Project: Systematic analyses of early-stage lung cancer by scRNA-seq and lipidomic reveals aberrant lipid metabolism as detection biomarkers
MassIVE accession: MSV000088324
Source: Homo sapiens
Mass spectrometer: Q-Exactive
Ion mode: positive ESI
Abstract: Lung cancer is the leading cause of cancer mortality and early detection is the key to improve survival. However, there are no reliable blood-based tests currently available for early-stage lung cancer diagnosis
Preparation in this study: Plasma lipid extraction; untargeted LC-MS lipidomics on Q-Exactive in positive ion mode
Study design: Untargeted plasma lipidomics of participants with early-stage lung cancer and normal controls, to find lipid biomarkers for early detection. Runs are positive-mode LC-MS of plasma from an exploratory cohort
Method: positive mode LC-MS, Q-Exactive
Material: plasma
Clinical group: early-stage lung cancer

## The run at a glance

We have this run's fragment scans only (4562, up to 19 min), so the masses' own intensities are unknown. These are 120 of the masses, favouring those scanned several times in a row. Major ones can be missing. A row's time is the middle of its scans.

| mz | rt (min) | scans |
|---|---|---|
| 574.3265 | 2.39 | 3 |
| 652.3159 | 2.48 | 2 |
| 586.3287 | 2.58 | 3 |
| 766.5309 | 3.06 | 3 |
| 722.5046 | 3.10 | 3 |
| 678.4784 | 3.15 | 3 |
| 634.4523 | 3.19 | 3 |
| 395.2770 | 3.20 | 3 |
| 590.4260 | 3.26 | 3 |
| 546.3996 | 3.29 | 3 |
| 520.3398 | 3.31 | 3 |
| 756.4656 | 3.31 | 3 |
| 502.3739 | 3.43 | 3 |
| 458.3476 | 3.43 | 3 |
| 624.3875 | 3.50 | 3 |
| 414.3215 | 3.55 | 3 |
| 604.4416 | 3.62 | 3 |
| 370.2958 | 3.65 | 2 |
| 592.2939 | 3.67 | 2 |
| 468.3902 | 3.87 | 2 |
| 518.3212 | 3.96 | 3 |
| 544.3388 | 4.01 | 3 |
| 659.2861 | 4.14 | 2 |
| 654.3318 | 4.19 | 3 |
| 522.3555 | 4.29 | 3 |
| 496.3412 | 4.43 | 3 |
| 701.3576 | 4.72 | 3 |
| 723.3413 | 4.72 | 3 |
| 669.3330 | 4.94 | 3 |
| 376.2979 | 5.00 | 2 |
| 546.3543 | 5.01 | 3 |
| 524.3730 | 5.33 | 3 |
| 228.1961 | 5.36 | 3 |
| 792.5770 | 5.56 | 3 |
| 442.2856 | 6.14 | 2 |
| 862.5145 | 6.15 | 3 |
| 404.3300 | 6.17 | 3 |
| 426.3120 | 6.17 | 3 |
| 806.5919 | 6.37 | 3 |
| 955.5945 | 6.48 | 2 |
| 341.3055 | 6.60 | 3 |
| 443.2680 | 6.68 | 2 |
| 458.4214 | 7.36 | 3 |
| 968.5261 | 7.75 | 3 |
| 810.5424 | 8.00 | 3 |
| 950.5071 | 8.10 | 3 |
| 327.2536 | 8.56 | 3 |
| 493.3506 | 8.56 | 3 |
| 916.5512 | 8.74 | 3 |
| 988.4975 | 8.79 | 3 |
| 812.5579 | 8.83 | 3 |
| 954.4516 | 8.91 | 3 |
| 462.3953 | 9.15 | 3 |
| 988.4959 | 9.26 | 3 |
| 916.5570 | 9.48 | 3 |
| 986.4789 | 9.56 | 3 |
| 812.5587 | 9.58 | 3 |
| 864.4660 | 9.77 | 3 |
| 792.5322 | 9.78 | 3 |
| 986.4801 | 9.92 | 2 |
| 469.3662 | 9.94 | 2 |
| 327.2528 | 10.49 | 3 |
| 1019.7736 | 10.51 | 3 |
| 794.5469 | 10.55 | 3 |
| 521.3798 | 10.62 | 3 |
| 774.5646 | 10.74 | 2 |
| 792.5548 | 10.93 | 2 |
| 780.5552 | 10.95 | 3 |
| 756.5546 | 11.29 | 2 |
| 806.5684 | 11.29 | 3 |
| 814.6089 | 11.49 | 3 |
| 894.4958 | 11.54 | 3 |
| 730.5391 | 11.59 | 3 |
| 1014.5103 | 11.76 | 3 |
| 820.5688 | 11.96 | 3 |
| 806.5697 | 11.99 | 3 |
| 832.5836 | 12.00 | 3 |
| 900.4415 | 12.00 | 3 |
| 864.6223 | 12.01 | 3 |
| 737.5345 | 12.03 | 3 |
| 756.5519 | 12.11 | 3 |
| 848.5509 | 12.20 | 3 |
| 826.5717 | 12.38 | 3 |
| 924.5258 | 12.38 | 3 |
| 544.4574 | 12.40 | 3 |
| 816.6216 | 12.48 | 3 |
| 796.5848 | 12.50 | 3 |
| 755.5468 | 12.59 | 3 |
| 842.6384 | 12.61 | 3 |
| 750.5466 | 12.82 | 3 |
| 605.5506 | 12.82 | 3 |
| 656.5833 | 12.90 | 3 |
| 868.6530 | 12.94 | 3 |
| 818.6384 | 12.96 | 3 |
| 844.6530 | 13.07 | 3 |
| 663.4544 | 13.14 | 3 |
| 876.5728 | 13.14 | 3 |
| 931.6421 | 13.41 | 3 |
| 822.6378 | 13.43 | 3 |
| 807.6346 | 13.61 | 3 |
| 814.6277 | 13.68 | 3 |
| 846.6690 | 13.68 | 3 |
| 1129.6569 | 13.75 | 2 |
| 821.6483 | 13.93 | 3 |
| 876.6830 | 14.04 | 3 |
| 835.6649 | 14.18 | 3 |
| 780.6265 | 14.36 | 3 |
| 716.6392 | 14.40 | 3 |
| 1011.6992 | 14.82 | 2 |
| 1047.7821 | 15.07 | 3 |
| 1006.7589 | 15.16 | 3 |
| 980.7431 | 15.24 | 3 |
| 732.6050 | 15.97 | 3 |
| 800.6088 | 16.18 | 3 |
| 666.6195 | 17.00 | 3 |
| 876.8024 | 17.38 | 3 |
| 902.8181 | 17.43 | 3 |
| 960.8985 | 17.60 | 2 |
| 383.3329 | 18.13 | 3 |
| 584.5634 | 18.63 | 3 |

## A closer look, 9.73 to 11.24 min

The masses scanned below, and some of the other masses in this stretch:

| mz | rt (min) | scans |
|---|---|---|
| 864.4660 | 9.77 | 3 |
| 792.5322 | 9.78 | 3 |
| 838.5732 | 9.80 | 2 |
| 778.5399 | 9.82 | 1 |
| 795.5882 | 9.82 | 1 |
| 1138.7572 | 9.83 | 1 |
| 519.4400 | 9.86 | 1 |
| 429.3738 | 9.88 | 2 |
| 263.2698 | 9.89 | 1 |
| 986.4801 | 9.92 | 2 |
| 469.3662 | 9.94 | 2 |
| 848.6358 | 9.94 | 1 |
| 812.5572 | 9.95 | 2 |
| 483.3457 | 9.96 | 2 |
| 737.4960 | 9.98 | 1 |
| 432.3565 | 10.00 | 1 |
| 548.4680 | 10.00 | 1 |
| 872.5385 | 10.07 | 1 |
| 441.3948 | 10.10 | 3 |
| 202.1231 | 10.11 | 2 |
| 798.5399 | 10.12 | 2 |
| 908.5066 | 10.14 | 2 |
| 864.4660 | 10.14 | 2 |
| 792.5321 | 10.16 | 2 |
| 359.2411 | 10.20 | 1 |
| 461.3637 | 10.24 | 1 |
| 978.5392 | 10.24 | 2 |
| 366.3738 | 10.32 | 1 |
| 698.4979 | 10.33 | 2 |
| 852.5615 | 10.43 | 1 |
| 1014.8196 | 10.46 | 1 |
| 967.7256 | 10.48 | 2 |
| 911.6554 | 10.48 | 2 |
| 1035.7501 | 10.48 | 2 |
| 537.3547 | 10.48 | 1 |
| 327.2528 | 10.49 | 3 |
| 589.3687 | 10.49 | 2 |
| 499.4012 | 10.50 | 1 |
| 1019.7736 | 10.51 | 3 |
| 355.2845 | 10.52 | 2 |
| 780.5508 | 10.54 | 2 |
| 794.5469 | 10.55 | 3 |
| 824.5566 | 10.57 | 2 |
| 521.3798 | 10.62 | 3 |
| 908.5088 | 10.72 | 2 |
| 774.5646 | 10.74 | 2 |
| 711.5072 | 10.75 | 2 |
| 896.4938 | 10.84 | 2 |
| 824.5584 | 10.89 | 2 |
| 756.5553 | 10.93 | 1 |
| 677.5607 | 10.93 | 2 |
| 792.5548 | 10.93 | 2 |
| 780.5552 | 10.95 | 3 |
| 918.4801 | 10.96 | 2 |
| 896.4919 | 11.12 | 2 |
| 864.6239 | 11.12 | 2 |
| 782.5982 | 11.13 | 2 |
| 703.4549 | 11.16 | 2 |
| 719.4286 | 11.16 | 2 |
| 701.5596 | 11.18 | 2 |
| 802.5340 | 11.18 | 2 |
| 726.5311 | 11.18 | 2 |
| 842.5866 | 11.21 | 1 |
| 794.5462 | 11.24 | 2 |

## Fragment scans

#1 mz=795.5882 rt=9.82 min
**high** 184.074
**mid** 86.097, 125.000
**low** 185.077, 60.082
Probably PC 33:1;O2, C41H80NO10P, as [M+NH4]+. Estimated probability 0.77.
Assigned peaks: 86.097 C5H12N+ | 184.074 C5H15NO4P+

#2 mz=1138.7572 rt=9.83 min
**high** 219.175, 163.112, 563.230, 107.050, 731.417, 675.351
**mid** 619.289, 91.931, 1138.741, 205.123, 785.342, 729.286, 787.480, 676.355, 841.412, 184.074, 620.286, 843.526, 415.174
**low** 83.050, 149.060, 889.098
Best ion formula, uncertain: C69H104NO12+. Estimated probability 0.69.
Chance of each structure for C69H100O12 [M+NH4]+: CC(C)(C)c1cc(CCC(=O)OCC(COC(=O)CCc2cc(C(C)(C)C)c(O)c(C(C)(C)C)c2)(COC(=O)CCc2cc(C(C)(C)C)c(O)c(C(C)(C)C)c2)COC(=O)CCc2cc(C(C)(C)C)c(O)c(C(C)(C)C)c2)ccc1O 0.23 | CC(C)(C)c1cc(CCC(=O)OC(OC(=O)CCc2cc(C(C)(C)C)c(O)c(C(C)(C)C)c2)(OC(=O)CCc2cc(C(C)(C)C)c(O)c(C(C)(C)C)c2)OC(=O)CCc2cc(C(C)(C)C)c(O)c(C(C)(C)C)c2)cc(C(C)(C)C)c1O 0.08 | something else 0.69
Assigned peaks: 83.050 C5H7O+ | 107.050 C7H7O+ | 149.060 C9H9O2+ | 163.112 C11H15O+ | 205.123 C13H17O2+ | 219.175 C15H23O+ | 415.174 C30H23O2+ | 675.351 C40H51O9+ | 731.417 C44H59O9+ | 787.480 C48H67O9+ | 843.526 C48H75O12+

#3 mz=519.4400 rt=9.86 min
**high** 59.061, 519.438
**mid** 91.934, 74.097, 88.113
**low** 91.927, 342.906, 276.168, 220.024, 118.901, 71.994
The ion is C31H60NaO4+. This ion alone may not settle the call. Some main peaks are unassigned, so the spectrum may be mixed.

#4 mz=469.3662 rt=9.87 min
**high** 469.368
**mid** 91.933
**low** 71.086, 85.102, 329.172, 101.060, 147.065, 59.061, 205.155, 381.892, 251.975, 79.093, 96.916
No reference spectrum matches. No formula scored well. Low-mass fragments fit 85.102 C6H13+, 71.086 C5H11+, 59.061 C2H7N2+.

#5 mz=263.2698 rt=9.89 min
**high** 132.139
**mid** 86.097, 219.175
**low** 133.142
Best ion formula, uncertain: C14H35N2O2+. Estimated probability 0.78.
Assigned peaks: 86.097 C5H12N+ | 132.139 C7H18NO+

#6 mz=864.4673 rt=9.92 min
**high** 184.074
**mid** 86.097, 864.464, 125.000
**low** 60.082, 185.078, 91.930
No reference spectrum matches. No formula scored well. Low-mass fragments fit 86.097 C5H12N+, 60.082 C3H10N+.

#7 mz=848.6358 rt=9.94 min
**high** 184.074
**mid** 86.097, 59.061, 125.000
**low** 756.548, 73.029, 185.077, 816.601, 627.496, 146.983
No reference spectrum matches. No formula scored well. Low-mass fragments fit 86.097 C5H12N+, 59.061 C2H7N2+.

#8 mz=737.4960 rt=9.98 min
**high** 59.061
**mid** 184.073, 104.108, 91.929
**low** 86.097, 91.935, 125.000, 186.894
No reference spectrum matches. No formula scored well. Low-mass fragments fit 104.108 C5H14NO+, 86.097 C5H12N+, 59.061 C2H7N2+.

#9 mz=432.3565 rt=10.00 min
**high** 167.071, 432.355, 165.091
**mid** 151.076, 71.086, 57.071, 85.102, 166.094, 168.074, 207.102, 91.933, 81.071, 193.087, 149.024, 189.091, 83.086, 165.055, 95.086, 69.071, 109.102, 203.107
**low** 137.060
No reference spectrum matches. No formula scored well. Low-mass fragments fit 109.102 C8H13+, 95.086 C7H11+, 85.102 C6H13+, 83.086 C6H11+, 81.071 C6H9+, 71.086 C5H11+, 69.071 C5H9+, 57.071 C4H9+.

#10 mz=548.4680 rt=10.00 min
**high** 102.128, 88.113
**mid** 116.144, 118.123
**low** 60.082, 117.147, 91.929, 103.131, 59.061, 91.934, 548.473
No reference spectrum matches. Tentative formulas, best first: C34H62NO4+, score 0.64. Low-mass fragments fit 118.123 C6H16NO+, 116.144 C7H18N+, 102.128 C6H16N+, 88.113 C5H14N+, 60.082 C3H10N+.

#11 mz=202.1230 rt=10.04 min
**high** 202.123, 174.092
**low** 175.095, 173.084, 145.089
[M+H]+ of C13H15NO; best candidate, uncertain: 6-ethoxy-2,4-dimethylquinoline, CCOc1ccc2nc(C)cc(C)c2c1. Estimated probability 0.67. Class: Quinolines and derivatives.
Chance of each structure for C13H15NO [M+H]+: 6-ethoxy-2,4-dimethylquinoline, CCOc1ccc2nc(C)cc(C)c2c1 0.67 | something else 0.33
Assigned peaks: 174.092 C11H12NO+ loss of C2H4 | 202.123 C13H16NO+ precursor

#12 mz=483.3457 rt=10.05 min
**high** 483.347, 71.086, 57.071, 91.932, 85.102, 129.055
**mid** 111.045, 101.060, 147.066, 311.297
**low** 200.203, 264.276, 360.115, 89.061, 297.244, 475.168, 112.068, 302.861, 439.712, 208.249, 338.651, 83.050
[M+Na]+ of C29H48O4; a weak lead is 2-O-(8-methylnonyl) 1-O-undecyl benzene-1,2-dicarboxylate, CCCCCCCCCCCOC(=O)c1ccccc1C(=O)OCCCCCCCC(C)C or something close to it. This ion alone may not settle the call. Estimated probability 0.51.
Assigned peaks: 57.071 C4H9+ | 71.086 C5H11+ | 83.050 C5H7O+ | 85.102 C6H13+ | 101.060 C5H9O2+ | 111.045 C6H7O2+ | 129.055 C6H9O3+ | 147.066 C6H11O4+ | 311.297 C20H39O2+ | 483.347 C29H48NaO4+ precursor

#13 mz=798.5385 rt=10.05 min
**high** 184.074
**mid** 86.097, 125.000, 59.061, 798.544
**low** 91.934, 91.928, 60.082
Best ion formula, uncertain: C42H82KNO8P+. This ion alone may not settle the call. Estimated probability 0.55.
Assigned peaks: 86.097 C5H12N+ | 798.544 C42H82KNO8P+ precursor

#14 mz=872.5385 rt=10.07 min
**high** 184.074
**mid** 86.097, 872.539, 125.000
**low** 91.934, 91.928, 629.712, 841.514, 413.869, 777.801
Best ion formula, uncertain: C47H80NNaO10P+. This ion alone may not settle the call. Estimated probability 0.84.
Assigned peaks: 86.097 C5H12N+ | 872.539 C47H80NNaO10P+ precursor

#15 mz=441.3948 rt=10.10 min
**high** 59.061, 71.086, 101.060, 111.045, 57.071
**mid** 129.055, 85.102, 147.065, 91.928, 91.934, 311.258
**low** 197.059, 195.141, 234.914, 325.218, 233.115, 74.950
Likely formula C27H52O4 ([M+H]+, ion C27H53O4+). Estimated probability 0.88. Class: Fatty Acyls.
Chance of each structure for C27H52O4 [M+H]+: CCCCCCCCCCCCCOC(=O)CCCCC(=O)OCCCCCCCC (in silico) 0.14 | something else 0.86
Assigned peaks: 57.071 C4H9+ | 71.086 C5H11+ | 85.102 C6H13+ | 101.060 C5H9O2+ | 111.045 C6H7O2+ | 129.055 C6H9O3+ | 147.065 C6H11O4+ | 195.141 C12H19O2+ | 311.258 C19H35O3+

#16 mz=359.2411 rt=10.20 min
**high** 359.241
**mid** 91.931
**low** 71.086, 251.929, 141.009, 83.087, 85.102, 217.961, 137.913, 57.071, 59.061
The ion is C17H36NaO6+. This ion alone may not settle the call.

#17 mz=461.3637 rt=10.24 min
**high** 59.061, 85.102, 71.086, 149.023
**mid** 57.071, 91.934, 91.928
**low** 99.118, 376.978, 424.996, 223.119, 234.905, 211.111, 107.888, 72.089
Likely formula C29H48O4 ([M+H]+, ion C29H49O4+). Estimated probability 0.85. Class: Benzene and substituted derivatives.
Chance of each structure for C29H48O4 [M+H]+: CC(C)CCCCCCCCOC(=O)c1ccccc1C(=O)OCCCCCCCC(C)C 0.10 | 1-O-decyl 2-O-undecyl benzene-1,2-dicarboxylate, CCCCCCCCCCCOC(=O)c1ccccc1C(=O)OCCCCCCCCCC 0.08 | CC(C)CCCCCCCCCCOC(=O)c1ccccc1C(=O)OCCCCCC(C)C 0.05 | 1-O-decyl 2-O-(9-methyldecyl) benzene-1,2-dicarboxylate, CCCCCCCCCCOC(=O)c1ccccc1C(=O)OCCCCCCCCC(C)C 0.04 | 2-O-(8-methylnonyl) 1-O-undecyl benzene-1,2-dicarboxylate, CCCCCCCCCCCOC(=O)c1ccccc1C(=O)OCCCCCCCC(C)C 0.03 | something else 0.70
Assigned peaks: 57.071 C4H9+ | 71.086 C5H11+ | 85.102 C6H13+ | 99.118 C7H15+ | 149.023 C8H5O3+

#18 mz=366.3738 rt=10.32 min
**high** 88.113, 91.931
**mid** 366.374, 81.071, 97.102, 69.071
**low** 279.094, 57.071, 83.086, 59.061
Likely formula C24H47NO ([M+H]+, ion C24H48NO+). Estimated probability 0.83.
Assigned peaks: 57.071 C4H9+ | 69.071 C5H9+ | 81.071 C6H9+ | 83.086 C6H11+ | 88.113 C5H14N+ | 97.102 C7H13+ | 366.374 C24H48NO+ precursor

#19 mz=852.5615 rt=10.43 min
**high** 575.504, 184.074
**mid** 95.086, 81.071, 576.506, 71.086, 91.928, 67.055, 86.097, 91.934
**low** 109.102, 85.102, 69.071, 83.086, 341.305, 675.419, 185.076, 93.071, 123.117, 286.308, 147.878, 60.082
The ion is C43H83NO13P+. Estimated probability 0.97. Class: Glycerophospholipids. This scan alone may not settle the call.
Assigned peaks: 67.055 C5H7+ | 69.071 C5H9+ | 71.086 C5H11+ | 81.071 C6H9+ | 83.086 C6H11+ | 85.102 C6H13+ | 93.071 C7H9+ | 95.086 C7H11+ | 109.102 C8H13+ | 184.074 C5H15NO4P+ | 341.305 C21H41O3+ | 575.504 C37H67O4+

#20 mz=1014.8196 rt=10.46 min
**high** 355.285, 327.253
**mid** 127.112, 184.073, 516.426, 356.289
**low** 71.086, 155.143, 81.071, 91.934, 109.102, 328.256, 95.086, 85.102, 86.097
Best ion formula, uncertain: C58H112NO12+.
Assigned peaks: 71.086 C5H11+ | 81.071 C6H9+ | 109.102 C8H13+ | 127.112 C8H15O+ | 155.143 C10H19O+ | 327.253 C19H35O4+ | 355.285 C21H39O4+

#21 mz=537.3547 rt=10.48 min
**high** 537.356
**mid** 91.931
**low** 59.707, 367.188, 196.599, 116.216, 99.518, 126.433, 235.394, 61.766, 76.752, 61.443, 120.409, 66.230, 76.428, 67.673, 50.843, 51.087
The ion is C29H54KO6+. This ion alone may not settle the call.

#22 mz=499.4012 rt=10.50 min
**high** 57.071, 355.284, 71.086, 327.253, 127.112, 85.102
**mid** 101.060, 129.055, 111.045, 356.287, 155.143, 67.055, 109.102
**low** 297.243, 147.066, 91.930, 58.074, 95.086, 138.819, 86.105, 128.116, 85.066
Likely formula C29H54O6 ([M+H]+, ion C29H55O6+). Estimated probability 0.98. Class: Glycerolipids.
Assigned peaks: 57.071 C4H9+ | 67.055 C5H7+ | 71.086 C5H11+ | 85.102 C6H13+ | 95.086 C7H11+ | 101.060 C5H9O2+ | 109.102 C8H13+ | 111.045 C6H7O2+ | 127.112 C8H15O+ | 129.055 C6H9O3+ | 147.066 C6H11O4+ | 155.143 C10H19O+ | 297.243 C18H33O3+ | 327.253 C19H35O4+ | 355.284 C21H39O4+

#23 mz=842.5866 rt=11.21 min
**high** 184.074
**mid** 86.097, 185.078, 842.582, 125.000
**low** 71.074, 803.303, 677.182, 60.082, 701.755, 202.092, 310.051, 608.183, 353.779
A weak lead: PC 38:4;O2, C46H84NO10P, [M+H]+. Estimated probability 0.67.
Assigned peaks: 86.097 C5H12N+ | 125.000 C2H6O4P+ | 184.074 C5H15NO4P+

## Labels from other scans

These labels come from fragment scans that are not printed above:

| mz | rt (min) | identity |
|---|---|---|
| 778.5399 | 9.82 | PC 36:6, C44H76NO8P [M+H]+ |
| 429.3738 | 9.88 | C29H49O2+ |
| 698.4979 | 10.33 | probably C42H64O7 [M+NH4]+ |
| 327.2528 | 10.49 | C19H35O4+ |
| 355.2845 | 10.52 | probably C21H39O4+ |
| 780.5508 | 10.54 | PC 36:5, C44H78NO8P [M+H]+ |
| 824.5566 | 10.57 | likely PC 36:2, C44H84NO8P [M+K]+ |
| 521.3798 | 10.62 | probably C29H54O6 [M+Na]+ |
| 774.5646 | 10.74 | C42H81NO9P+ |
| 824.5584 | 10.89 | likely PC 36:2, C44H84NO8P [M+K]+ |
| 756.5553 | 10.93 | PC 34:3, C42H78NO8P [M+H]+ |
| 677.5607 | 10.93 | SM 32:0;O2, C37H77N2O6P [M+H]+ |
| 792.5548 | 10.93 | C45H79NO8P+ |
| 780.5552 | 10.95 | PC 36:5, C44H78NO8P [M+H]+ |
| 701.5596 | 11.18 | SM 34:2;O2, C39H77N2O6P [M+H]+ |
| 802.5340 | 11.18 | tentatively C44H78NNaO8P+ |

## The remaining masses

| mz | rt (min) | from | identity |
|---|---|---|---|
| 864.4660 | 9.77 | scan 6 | no label |
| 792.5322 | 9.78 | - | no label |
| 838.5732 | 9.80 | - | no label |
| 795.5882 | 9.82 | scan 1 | likely PC 33:1;O2, C41H80NO10P [M+NH4]+ |
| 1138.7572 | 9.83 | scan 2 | tentatively C69H104NO12+ |
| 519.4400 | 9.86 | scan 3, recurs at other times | probably C31H60NaO4+ (the spectrum may be mixed) (perhaps background, or a peak's tail) |
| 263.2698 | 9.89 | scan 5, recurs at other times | tentatively C14H35N2O2+ (perhaps background, or a peak's tail) |
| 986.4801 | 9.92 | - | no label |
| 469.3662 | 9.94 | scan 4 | no label |
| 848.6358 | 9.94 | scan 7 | no label |
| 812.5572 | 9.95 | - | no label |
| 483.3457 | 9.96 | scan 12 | tentatively 2-O-(8-methylnonyl) 1-O-undecyl benzene-1,2-dicarboxylate or an isomer, C29H48O4 [M+Na]+, usually a lab contaminant |
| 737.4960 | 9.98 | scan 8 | no label |
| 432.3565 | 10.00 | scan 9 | no label |
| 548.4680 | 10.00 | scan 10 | no label |
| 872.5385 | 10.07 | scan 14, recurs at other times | tentatively C47H80NNaO10P+ (perhaps background, or a peak's tail) |
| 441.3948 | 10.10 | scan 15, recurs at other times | probably C27H52O4 [M+H]+ (perhaps background, or a peak's tail) |
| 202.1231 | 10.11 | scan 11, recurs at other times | tentatively 6-ethoxy-2,4-dimethylquinoline, C13H15NO [M+H]+ (perhaps background, or a peak's tail) |
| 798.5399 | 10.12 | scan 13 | tentatively C42H82KNO8P+ |
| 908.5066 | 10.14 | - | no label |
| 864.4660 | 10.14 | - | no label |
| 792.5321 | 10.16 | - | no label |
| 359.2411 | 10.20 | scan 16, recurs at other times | probably C17H36NaO6+ (perhaps background, or a peak's tail) |
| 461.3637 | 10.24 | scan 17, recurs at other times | probably C29H48O4 [M+H]+ (perhaps background, or a peak's tail) |
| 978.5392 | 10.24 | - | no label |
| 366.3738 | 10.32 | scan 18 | probably C24H47NO [M+H]+ |
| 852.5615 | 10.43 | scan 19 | probably C43H83NO13P+ |
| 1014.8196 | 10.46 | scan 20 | tentatively C58H112NO12+ |
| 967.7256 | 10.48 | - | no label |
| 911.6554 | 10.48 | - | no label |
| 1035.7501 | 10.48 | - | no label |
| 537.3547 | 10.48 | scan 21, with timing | probably [M+K]+ of the molecule that gives 499.4012 (C29H54O6) |
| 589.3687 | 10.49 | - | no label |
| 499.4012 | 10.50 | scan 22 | probably C29H54O6 [M+H]+ |
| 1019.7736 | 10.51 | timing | probably [2M+Na]+ of the molecule that gives 499.4012 (C29H54O6) |
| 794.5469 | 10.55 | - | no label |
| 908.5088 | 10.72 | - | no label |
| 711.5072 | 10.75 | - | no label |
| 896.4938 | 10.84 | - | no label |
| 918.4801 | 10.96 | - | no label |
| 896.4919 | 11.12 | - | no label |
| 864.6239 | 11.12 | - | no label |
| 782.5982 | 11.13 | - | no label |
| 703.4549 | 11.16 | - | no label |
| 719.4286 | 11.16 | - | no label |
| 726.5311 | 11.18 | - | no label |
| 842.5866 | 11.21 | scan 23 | tentatively PC 38:4;O2, C46H84NO10P [M+H]+ |
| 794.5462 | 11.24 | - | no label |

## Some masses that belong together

- At 10.50 min, 3 masses probably come from one molecule, C29H54O6: 499.4012 [M+H]+, 537.3547 [M+K]+ and 1019.7736 [2M+Na]+.